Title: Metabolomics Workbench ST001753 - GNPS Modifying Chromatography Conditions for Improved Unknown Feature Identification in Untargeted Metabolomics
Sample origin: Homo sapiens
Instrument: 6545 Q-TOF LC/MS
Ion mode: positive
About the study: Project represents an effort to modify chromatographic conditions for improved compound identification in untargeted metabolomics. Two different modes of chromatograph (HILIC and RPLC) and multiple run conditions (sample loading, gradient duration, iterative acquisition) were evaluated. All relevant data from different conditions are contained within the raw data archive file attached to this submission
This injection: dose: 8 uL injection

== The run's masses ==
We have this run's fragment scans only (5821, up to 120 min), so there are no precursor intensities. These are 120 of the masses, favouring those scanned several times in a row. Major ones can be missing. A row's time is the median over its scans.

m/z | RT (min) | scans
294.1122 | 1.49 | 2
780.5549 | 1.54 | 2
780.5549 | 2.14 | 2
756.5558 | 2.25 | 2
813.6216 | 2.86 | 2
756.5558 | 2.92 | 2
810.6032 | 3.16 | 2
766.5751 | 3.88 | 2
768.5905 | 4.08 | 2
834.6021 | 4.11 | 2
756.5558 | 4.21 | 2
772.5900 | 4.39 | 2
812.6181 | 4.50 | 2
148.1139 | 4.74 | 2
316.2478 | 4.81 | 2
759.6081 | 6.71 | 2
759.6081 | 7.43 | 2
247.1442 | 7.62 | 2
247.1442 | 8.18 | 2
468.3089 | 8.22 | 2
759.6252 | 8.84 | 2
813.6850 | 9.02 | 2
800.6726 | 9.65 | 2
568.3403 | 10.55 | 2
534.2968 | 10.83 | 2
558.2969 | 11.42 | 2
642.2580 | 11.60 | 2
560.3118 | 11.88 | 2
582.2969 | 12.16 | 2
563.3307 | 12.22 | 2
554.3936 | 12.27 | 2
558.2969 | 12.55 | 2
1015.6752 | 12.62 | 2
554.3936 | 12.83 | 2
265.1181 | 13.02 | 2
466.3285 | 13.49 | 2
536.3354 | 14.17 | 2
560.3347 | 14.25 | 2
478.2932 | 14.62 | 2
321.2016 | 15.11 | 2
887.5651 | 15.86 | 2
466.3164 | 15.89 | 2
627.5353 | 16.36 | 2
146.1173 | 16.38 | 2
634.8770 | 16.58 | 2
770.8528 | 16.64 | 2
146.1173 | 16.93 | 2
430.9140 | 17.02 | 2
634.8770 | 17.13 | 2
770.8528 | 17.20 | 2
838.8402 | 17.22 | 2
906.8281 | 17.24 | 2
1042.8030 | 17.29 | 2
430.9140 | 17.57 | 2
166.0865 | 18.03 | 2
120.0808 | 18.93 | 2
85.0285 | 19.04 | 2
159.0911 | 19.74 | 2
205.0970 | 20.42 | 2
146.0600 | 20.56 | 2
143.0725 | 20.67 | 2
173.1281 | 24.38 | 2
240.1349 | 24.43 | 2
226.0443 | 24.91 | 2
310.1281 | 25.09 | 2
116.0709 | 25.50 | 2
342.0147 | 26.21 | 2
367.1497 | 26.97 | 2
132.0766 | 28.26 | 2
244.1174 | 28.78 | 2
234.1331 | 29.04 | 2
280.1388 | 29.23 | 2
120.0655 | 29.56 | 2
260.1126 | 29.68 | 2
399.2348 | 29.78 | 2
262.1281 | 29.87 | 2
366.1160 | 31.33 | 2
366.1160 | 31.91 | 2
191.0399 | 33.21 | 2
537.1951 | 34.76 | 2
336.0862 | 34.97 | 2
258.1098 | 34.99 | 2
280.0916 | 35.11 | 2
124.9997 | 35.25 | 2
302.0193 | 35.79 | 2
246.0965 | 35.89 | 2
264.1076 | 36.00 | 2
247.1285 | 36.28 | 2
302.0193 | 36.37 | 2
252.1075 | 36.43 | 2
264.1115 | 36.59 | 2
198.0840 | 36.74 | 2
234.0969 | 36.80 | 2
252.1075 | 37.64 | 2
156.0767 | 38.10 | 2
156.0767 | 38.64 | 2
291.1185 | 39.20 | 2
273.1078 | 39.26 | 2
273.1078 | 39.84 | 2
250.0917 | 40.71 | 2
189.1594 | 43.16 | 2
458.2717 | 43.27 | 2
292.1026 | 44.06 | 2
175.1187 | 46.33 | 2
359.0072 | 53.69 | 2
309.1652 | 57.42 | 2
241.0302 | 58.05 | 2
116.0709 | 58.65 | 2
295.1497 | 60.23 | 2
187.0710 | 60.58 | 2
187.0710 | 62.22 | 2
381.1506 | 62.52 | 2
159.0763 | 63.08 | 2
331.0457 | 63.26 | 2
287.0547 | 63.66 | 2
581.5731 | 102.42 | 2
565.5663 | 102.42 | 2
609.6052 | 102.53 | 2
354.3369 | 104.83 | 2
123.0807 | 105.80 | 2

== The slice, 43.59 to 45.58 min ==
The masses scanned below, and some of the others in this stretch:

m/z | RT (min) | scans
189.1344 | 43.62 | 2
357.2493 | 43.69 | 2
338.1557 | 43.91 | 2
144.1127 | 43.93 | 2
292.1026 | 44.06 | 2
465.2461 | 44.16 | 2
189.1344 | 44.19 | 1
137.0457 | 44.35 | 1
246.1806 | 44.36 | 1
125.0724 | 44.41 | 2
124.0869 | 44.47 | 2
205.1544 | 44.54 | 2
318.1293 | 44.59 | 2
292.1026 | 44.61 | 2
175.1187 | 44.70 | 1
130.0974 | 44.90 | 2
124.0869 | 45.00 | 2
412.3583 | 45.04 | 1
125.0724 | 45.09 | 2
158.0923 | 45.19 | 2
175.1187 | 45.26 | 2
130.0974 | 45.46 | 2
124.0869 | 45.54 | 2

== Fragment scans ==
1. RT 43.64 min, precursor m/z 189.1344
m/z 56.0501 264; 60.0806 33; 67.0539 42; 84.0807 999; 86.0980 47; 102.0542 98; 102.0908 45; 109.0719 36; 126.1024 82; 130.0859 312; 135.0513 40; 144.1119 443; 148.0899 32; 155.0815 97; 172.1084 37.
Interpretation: The ion is C7H17N4O2+. Estimated probability 1.00. Class: Carboxylic acids and derivatives.
Peak formulas, by exact mass:
130.0859 = C6H12NO2+ (CH5N3 lost)
126.1024 = C6H12N3+ (CH5NO2 lost)
102.0908 = C5H12NO+ (C2H5N3O lost)
102.0542 = C4H8NO2+ (C3H9N3 lost)
84.0807 = C5H10N+ (C2H7N3O2 lost)
67.0539 = C5H7+ (C2H10N4O2 lost)
56.0501 = C3H6N+ (C4H11N3O2 lost)

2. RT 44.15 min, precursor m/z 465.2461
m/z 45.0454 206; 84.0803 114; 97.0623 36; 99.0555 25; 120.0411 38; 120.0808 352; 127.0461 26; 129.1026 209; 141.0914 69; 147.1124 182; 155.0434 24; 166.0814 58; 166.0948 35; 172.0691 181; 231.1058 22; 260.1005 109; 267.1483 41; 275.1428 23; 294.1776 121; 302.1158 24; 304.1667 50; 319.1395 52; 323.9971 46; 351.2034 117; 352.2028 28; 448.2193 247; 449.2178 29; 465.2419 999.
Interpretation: Likely formula C21H32N6O6 ([M+H]+, ion C21H33N6O6+). Estimated probability 0.95. Class: Polypeptides.
Peak formulas, by exact mass:
465.2419 = C21H33N6O6+ (precursor)
448.2193 = C21H30N5O6+ (NH3 lost)
351.2034 = C17H27N4O4+ (C4H6N2O2 lost)
319.1395 = C15H19N4O4+ (C6H14N2O2 lost)
294.1776 = C10H24N5O5+ (C11H9NO lost)
267.1483 = C17H19N2O+ (C4H14N4O5 lost)
166.0814 = C4H12N3O4+
147.1124 = C6H15N2O2+
141.0914 = C8H13O2+
129.1026 = C6H13N2O+
120.0808 = C8H10N+
99.0555 = C4H7N2O+
84.0803 = C5H10N+
Ranked candidates for C21H32N6O6 [M+H]+:
NCCCCC(NC(=O)C(Cc1ccccc1)NC(=O)CNC(=O)C(N)CC(N)=O)C(=O)O (in silico) 21%
other 79%

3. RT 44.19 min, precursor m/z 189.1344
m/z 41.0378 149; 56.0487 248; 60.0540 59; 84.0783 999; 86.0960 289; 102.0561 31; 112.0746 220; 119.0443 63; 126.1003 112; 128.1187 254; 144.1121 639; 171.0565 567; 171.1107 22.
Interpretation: The ion is C7H17N4O2+. Estimated probability 0.98. Class: Carboxylic acids and derivatives.
Peak formulas, by exact mass:
144.1121 = C6H14N3O+ (CH3NO lost)
128.1187 = C6H14N3+ (CH3NO2 lost)
86.0960 = C5H12N+ (C2H5N3O2 lost)
56.0487 = C3H6N+ (C4H11N3O2 lost)
41.0378 = C3H5+ (C4H12N4O2 lost)

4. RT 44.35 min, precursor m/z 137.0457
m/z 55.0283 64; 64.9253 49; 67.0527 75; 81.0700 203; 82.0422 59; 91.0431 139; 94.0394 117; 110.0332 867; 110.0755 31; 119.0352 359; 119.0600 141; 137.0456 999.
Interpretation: Likely formula C5H4N4O ([M+H]+, ion C5H5N4O+).

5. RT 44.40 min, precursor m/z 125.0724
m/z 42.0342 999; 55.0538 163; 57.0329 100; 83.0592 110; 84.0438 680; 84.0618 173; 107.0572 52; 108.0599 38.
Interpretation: The ion is C6H9N2O+. Estimated probability 0.91.
Peak formulas, by exact mass:
84.0438 = C4H6NO+ (C2H3N lost)
57.0329 = C3H5O+ (C3H4N2 lost)
55.0538 = C4H7+ (C2H2N2O lost)
42.0342 = C2H4N+ (C4H5NO lost)

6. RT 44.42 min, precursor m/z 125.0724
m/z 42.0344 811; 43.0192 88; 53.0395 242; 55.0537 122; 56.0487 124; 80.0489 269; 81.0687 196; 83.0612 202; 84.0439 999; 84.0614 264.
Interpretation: The ion is C6H9N2O+. Estimated probability 0.91.
Peak formulas, by exact mass:
84.0439 = C4H6NO+ (C2H3N lost)
83.0612 = C4H7N2+ (C2H2O lost)
80.0489 = C5H6N+ (CH3NO lost)
56.0487 = C3H6N+ (C3H3NO lost)
55.0537 = C4H7+ (C2H2N2O lost)
53.0395 = C4H5+ (C2H4N2O lost)
42.0344 = C2H4N+ (C4H5NO lost)

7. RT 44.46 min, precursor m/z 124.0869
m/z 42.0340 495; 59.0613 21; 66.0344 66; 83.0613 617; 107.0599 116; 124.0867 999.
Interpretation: The ion is C6H10N3+. Estimated probability 1.00.
Peak formulas, by exact mass:
124.0867 = C6H10N3+ (precursor)
107.0599 = C6H7N2+ (NH3 lost)
83.0613 = C4H7N2+ (C2H3N lost)
66.0344 = C4H4N+ (C2H6N2 lost)
42.0340 = C2H4N+ (C4H6N2 lost)

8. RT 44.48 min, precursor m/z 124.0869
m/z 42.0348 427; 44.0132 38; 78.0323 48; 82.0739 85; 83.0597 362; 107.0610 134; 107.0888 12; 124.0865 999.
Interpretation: The ion is C6H10N3+. Estimated probability 1.00.
Peak formulas, by exact mass:
124.0865 = C6H10N3+ (precursor)
107.0610 = C6H7N2+ (NH3 lost)
83.0597 = C4H7N2+ (C2H3N lost)
42.0348 = C2H4N+ (C4H6N2 lost)

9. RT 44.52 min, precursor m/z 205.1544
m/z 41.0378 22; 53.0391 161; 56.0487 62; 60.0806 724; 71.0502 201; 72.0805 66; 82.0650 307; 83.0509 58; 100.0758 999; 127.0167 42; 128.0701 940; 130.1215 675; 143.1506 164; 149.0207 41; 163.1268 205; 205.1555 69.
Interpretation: The ion is C9H21N2O3+. Estimated probability 1.00. Class: Carboxylic acids and derivatives.
Peak formulas, by exact mass:
205.1555 = C9H21N2O3+ (precursor)
130.1215 = C7H16NO+ (C2H5NO2 lost)
128.0701 = C6H10NO2+
100.0758 = C5H10NO+ (C4H11NO2 lost)
82.0650 = C5H8N+
72.0805 = C4H10N+ (C5H11NO3 lost)
60.0806 = C3H10N+ (C6H11NO3 lost)
56.0487 = C3H6N+ (C6H15NO3 lost)
53.0391 = C4H5+

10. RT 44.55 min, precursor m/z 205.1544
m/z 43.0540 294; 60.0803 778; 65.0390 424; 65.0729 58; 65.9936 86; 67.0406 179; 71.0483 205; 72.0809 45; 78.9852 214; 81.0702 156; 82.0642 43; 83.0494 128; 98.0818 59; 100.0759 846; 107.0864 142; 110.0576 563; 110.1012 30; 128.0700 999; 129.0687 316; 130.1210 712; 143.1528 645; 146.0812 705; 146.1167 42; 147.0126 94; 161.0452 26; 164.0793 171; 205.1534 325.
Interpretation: The ion is C9H21N2O3+. Estimated probability 0.99. Class: Carboxylic acids and derivatives.
Peak formulas, by exact mass:
205.1534 = C9H21N2O3+ (precursor)
146.1167 = C7H16NO2+ (C2H5NO lost)
146.0812 = C6H12NO3+ (C3H9N lost)
128.0700 = C6H10NO2+
107.0864 = C8H11+
100.0759 = C5H10NO+ (C4H11NO2 lost)
83.0494 = C5H7O+
82.0642 = C5H8N+
81.0702 = C6H9+
72.0809 = C4H10N+ (C5H11NO3 lost)
71.0483 = C4H7O+ (C5H14N2O2 lost)
65.0390 = C5H5+
60.0803 = C3H10N+ (C6H11NO3 lost)
43.0540 = C3H7+ (C6H14N2O3 lost)
Ranked candidates for C9H20N2O3 [M+H]+:
3-Hydroxy-N6,N6,N6-trimethyl-lysine, C[N+](C)(C)CCCC(O)C(N)C(=O)[O-] 38%
other 62%

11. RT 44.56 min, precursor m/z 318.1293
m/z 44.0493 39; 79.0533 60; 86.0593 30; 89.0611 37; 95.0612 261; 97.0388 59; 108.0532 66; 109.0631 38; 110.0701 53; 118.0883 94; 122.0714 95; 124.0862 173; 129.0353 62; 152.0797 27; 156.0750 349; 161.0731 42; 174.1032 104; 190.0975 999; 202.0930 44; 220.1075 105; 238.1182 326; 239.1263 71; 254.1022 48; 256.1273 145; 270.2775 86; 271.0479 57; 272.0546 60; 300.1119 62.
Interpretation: Likely formula C12H19N3O7 ([M+H]+, ion C12H20N3O7+). Estimated probability 0.94. Class: Carboxylic acids and derivatives.
Peak formulas, by exact mass:
256.1273 = C11H18N3O4+ (CH2O3 lost)
238.1182 = C11H16N3O3+ (CH4O4 lost)
220.1075 = C11H14N3O2+
190.0975 = C10H12N3O+
174.1032 = C10H12N3+
124.0862 = C6H10N3+ (C6H10O7 lost)
122.0714 = C6H8N3+ (C6H12O7 lost)
110.0701 = C5H8N3+
97.0388 = C4H5N2O+
95.0612 = C5H7N2+
79.0533 = C6H7+
Ranked candidates for C12H19N3O7 [M+H]+:
<small>D</small>-Fructose-<small>L</small>-histidine, O=C(O)C(Cc1cnc[nH]1)NCC(=O)C(O)C(O)C(O)CO 19%
N-(1-Deoxy-1-fructosyl)histidine, O=C(O)C(Cc1c[nH]cn1)NCC1(O)OC(CO)C(O)C1O 12%
O=C(O)C(Cc1cnc[nH]1)NCC1(O)OCC(O)C(O)C1O 5%
other 64%

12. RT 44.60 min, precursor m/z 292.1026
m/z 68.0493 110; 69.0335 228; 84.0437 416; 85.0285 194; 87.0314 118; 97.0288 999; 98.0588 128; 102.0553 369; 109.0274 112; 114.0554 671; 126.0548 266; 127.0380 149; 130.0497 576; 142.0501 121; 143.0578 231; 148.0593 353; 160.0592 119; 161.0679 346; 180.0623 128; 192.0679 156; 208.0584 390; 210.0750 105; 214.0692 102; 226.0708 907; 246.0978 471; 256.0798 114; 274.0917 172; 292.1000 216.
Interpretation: The ion is C11H18NO8+. Estimated probability 1.00. Class: Carboxylic acids and derivatives.
Peak formulas, by exact mass:
292.1000 = C11H18NO8+ (precursor)
274.0917 = C11H16NO7+ (H2O lost)
256.0798 = C11H14NO6+ (2 H2O lost)
246.0978 = C10H16NO6+ (CH2O2 lost)
226.0708 = C10H12NO5+
210.0750 = C10H12NO4+
160.0592 = C6H10NO4+ (C5H8O4 lost)
148.0593 = C5H10NO4+ (C6H8O4 lost)
142.0501 = C6H8NO3+ (C5H10O5 lost)
130.0497 = C5H8NO3+ (C6H10O5 lost)
127.0380 = C6H7O3+ (C5H11NO5 lost)
126.0548 = C6H8NO2+ (C5H10O6 lost)
114.0554 = C5H8NO2+ (C6H10O6 lost)
109.0274 = C6H5O2+ (C5H13NO6 lost)
102.0553 = C4H8NO2+ (C7H10O6 lost)
97.0288 = C5H5O2+ (C6H13NO6 lost)
85.0285 = C4H5O2+
84.0437 = C4H6NO+
69.0335 = C4H5O+
68.0493 = C4H6N+

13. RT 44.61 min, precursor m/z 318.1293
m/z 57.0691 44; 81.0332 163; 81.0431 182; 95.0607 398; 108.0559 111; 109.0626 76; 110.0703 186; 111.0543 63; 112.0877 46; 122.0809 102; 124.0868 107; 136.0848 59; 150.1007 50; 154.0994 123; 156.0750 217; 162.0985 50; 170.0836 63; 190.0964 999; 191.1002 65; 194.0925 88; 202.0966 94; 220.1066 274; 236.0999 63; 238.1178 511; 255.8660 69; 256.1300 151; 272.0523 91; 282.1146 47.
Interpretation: Likely formula C12H19N3O7 ([M+H]+, ion C12H20N3O7+). Estimated probability 0.95. Class: Carboxylic acids and derivatives.
Peak formulas, by exact mass:
256.1300 = C11H18N3O4+ (CH2O3 lost)
238.1178 = C11H16N3O3+ (CH4O4 lost)
220.1066 = C11H14N3O2+
202.0966 = C11H12N3O+
194.0925 = C9H12N3O2+ (C3H8O5 lost)
190.0964 = C10H12N3O+
124.0868 = C6H10N3+ (C6H10O7 lost)
122.0809 = C4H12NO3+ (C8H8N2O4 lost)
112.0877 = C5H10N3+
111.0543 = C5H7N2O+
110.0703 = C5H8N3+
108.0559 = C5H6N3+
95.0607 = C5H7N2+
81.0332 = C5H5O+
57.0691 = C4H9+
Ranked candidates for C12H19N3O7 [M+H]+:
<small>D</small>-Fructose-<small>L</small>-histidine, O=C(O)C(Cc1cnc[nH]1)NCC(=O)C(O)C(O)C(O)CO 19%
N-(1-Deoxy-1-fructosyl)histidine, O=C(O)C(Cc1c[nH]cn1)NCC1(O)OC(CO)C(O)C1O 12%
O=C(O)C(Cc1cnc[nH]1)NCC1(O)OCC(O)C(O)C1O 5%
other 64%

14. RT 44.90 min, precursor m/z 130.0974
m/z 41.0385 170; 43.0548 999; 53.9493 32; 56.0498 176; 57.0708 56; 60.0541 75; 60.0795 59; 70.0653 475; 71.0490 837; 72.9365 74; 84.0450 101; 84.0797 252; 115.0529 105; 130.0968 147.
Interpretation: Likely formula C5H11N3O ([M+H]+, ion C5H12N3O+). Estimated probability 0.93.
Peak formulas, by exact mass:
130.0968 = C5H12N3O+ (precursor)
84.0450 = C4H6NO+ (CH6N2 lost)
71.0490 = C4H7O+ (CH5N3 lost)
70.0653 = C4H8N+ (CH4N2O lost)
57.0708 = C4H9+ (CH3N3O lost)
56.0498 = C3H6N+ (C2H6N2O lost)
43.0548 = C3H7+ (C2H5N3O lost)
41.0385 = C3H5+ (C2H7N3O lost)
Ranked candidates:
4-guanidinobutanal, N=C(N)NCCCC=O as [M+H]+ 34%
1-(diaminomethylidene)pyrrolidin-1-ium-2-ol, NC(N)=[N+]1CCCC1O as [M+H]+ 11%
other 55%

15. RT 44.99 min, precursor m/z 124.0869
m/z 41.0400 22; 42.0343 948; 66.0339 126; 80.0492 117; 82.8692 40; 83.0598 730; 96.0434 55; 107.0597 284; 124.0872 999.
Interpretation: The ion is C6H10N3+. Estimated probability 1.00.
Peak formulas, by exact mass:
124.0872 = C6H10N3+ (precursor)
107.0597 = C6H7N2+ (NH3 lost)
83.0598 = C4H7N2+ (C2H3N lost)
80.0492 = C5H6N+ (CH4N2 lost)
66.0339 = C4H4N+ (C2H6N2 lost)
42.0343 = C2H4N+ (C4H6N2 lost)

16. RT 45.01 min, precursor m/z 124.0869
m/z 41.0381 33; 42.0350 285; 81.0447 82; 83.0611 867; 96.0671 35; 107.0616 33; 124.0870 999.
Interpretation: The ion is C6H10N3+. Estimated probability 1.00.
Peak formulas, by exact mass:
124.0870 = C6H10N3+ (precursor)
83.0611 = C4H7N2+ (C2H3N lost)
81.0447 = C4H5N2+ (C2H5N lost)

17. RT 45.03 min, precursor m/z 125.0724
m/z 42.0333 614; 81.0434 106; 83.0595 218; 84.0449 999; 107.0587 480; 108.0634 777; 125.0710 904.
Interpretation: The ion is C6H9N2O+. Estimated probability 0.92.
Peak formulas, by exact mass:
125.0710 = C6H9N2O+ (precursor)
84.0449 = C4H6NO+ (C2H3N lost)
83.0595 = C4H7N2+ (C2H2O lost)
42.0333 = C2H4N+ (C4H5NO lost)

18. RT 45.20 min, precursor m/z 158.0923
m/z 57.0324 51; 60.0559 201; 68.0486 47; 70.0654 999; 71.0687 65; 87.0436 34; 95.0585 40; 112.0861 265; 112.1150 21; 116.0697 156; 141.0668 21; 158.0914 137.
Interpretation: Likely formula C6H11N3O2 ([M+H]+, ion C6H12N3O2+). Estimated probability 0.94. Class: Carboxylic acids and derivatives.
Peak formulas, by exact mass:
158.0914 = C6H12N3O2+ (precursor)
116.0697 = C5H10NO2+ (CH2N2 lost)
112.0861 = C5H10N3+ (CH2O2 lost)
70.0654 = C4H8N+ (C2H4N2O2 lost)
68.0486 = C4H6N+ (C2H6N2O2 lost)
Ranked candidates for C6H11N3O2 [M+H]+:
2-amino-5-(cyanoamino)pentanoic acid, N#CNCCCC(N)C(=O)O 30%
NC1=NCCCC(C(=O)O)N1 23%
2-amino-2-(propyliminomethylimino)acetic acid, CCCN=CN=C(N)C(=O)O 4%
other 43%

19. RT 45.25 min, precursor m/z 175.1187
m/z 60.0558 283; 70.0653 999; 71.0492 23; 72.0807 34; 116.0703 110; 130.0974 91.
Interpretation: [M+H]+ of Arginine (C6H14N4O2); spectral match. N=C(N)NCCCC(N)C(=O)O. Class: Organic acids and derivatives / Carboxylic acids and derivatives.
Peak formulas, by exact mass:
130.0974 = C5H12N3O+ (CH3NO lost)
116.0703 = C5H10NO2+ (*CCCC(N)C(=O)O)
72.0807 = C4H10N+ (C2H5N3O2 lost)
71.0492 = C4H7O+ (C2H8N4O lost)
70.0653 = C4H8N+ (C2H7N3O2 lost)

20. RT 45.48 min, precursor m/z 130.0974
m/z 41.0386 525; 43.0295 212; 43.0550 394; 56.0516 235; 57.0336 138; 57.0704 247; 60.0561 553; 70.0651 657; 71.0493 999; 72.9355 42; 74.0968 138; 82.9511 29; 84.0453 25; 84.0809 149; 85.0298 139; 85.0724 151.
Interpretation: Likely formula C5H11N3O ([M+H]+, ion C5H12N3O+). Estimated probability 0.92.
Peak formulas, by exact mass:
74.0968 = C4H12N+ (CN2O lost)
71.0493 = C4H7O+ (CH5N3 lost)
70.0651 = C4H8N+ (CH4N2O lost)
57.0704 = C4H9+ (CH3N3O lost)
57.0336 = C3H5O+ (C2H7N3 lost)
43.0550 = C3H7+ (C2H5N3O lost)
41.0386 = C3H5+ (C2H7N3O lost)
Ranked candidates:
4-guanidinobutanal, N=C(N)NCCCC=O as [M+H]+ 34%
1-(diaminomethylidene)pyrrolidin-1-ium-2-ol, NC(N)=[N+]1CCCC1O as [M+H]+ 11%
other 55%

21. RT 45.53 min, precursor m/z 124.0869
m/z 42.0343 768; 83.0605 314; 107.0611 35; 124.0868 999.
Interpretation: The ion is C6H10N3+. Estimated probability 1.00.
Peak formulas, by exact mass:
124.0868 = C6H10N3+ (precursor)
107.0611 = C6H7N2+ (NH3 lost)
83.0605 = C4H7N2+ (C2H3N lost)
42.0343 = C2H4N+ (C4H6N2 lost)

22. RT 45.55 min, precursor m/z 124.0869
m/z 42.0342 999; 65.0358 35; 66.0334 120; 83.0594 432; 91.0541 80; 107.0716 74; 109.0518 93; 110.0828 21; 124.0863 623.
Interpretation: The ion is C6H10N3+. Estimated probability 0.98.
Peak formulas, by exact mass:
124.0863 = C6H10N3+ (precursor)
83.0594 = C4H7N2+ (C2H3N lost)
66.0334 = C4H4N+ (C2H6N2 lost)
42.0342 = C2H4N+ (C4H6N2 lost)

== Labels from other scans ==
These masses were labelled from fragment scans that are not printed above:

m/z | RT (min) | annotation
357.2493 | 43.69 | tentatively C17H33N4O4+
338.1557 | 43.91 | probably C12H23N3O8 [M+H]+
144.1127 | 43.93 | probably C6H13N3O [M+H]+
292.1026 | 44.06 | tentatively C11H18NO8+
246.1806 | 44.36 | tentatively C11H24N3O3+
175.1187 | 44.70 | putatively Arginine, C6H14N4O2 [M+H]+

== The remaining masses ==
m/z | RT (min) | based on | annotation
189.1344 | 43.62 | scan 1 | C7H17N4O2+
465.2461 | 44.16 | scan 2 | probably C21H32N6O6 [M+H]+
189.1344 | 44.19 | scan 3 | C7H17N4O2+
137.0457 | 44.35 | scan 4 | probably C5H4N4O [M+H]+
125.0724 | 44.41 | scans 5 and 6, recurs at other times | C6H9N2O+ (perhaps background, or a peak's tail)
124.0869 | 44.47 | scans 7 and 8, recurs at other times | C6H10N3+ (perhaps background, or a peak's tail)
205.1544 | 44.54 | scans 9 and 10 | C9H21N2O3+
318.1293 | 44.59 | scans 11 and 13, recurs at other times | probably C12H19N3O7 [M+H]+ (perhaps background, or a peak's tail)
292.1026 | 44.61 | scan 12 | C11H18NO8+
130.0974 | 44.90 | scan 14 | probably C5H11N3O [M+H]+
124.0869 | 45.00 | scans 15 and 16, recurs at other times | C6H10N3+ (perhaps background, or a peak's tail)
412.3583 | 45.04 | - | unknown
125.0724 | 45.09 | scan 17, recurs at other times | C6H9N2O+ (perhaps background, or a peak's tail)
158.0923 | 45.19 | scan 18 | probably C6H11N3O2 [M+H]+
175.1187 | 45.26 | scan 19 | putatively Arginine, C6H14N4O2 [M+H]+
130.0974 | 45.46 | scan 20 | probably C5H11N3O [M+H]+
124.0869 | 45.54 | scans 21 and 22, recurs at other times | C6H10N3+ (perhaps background, or a peak's tail)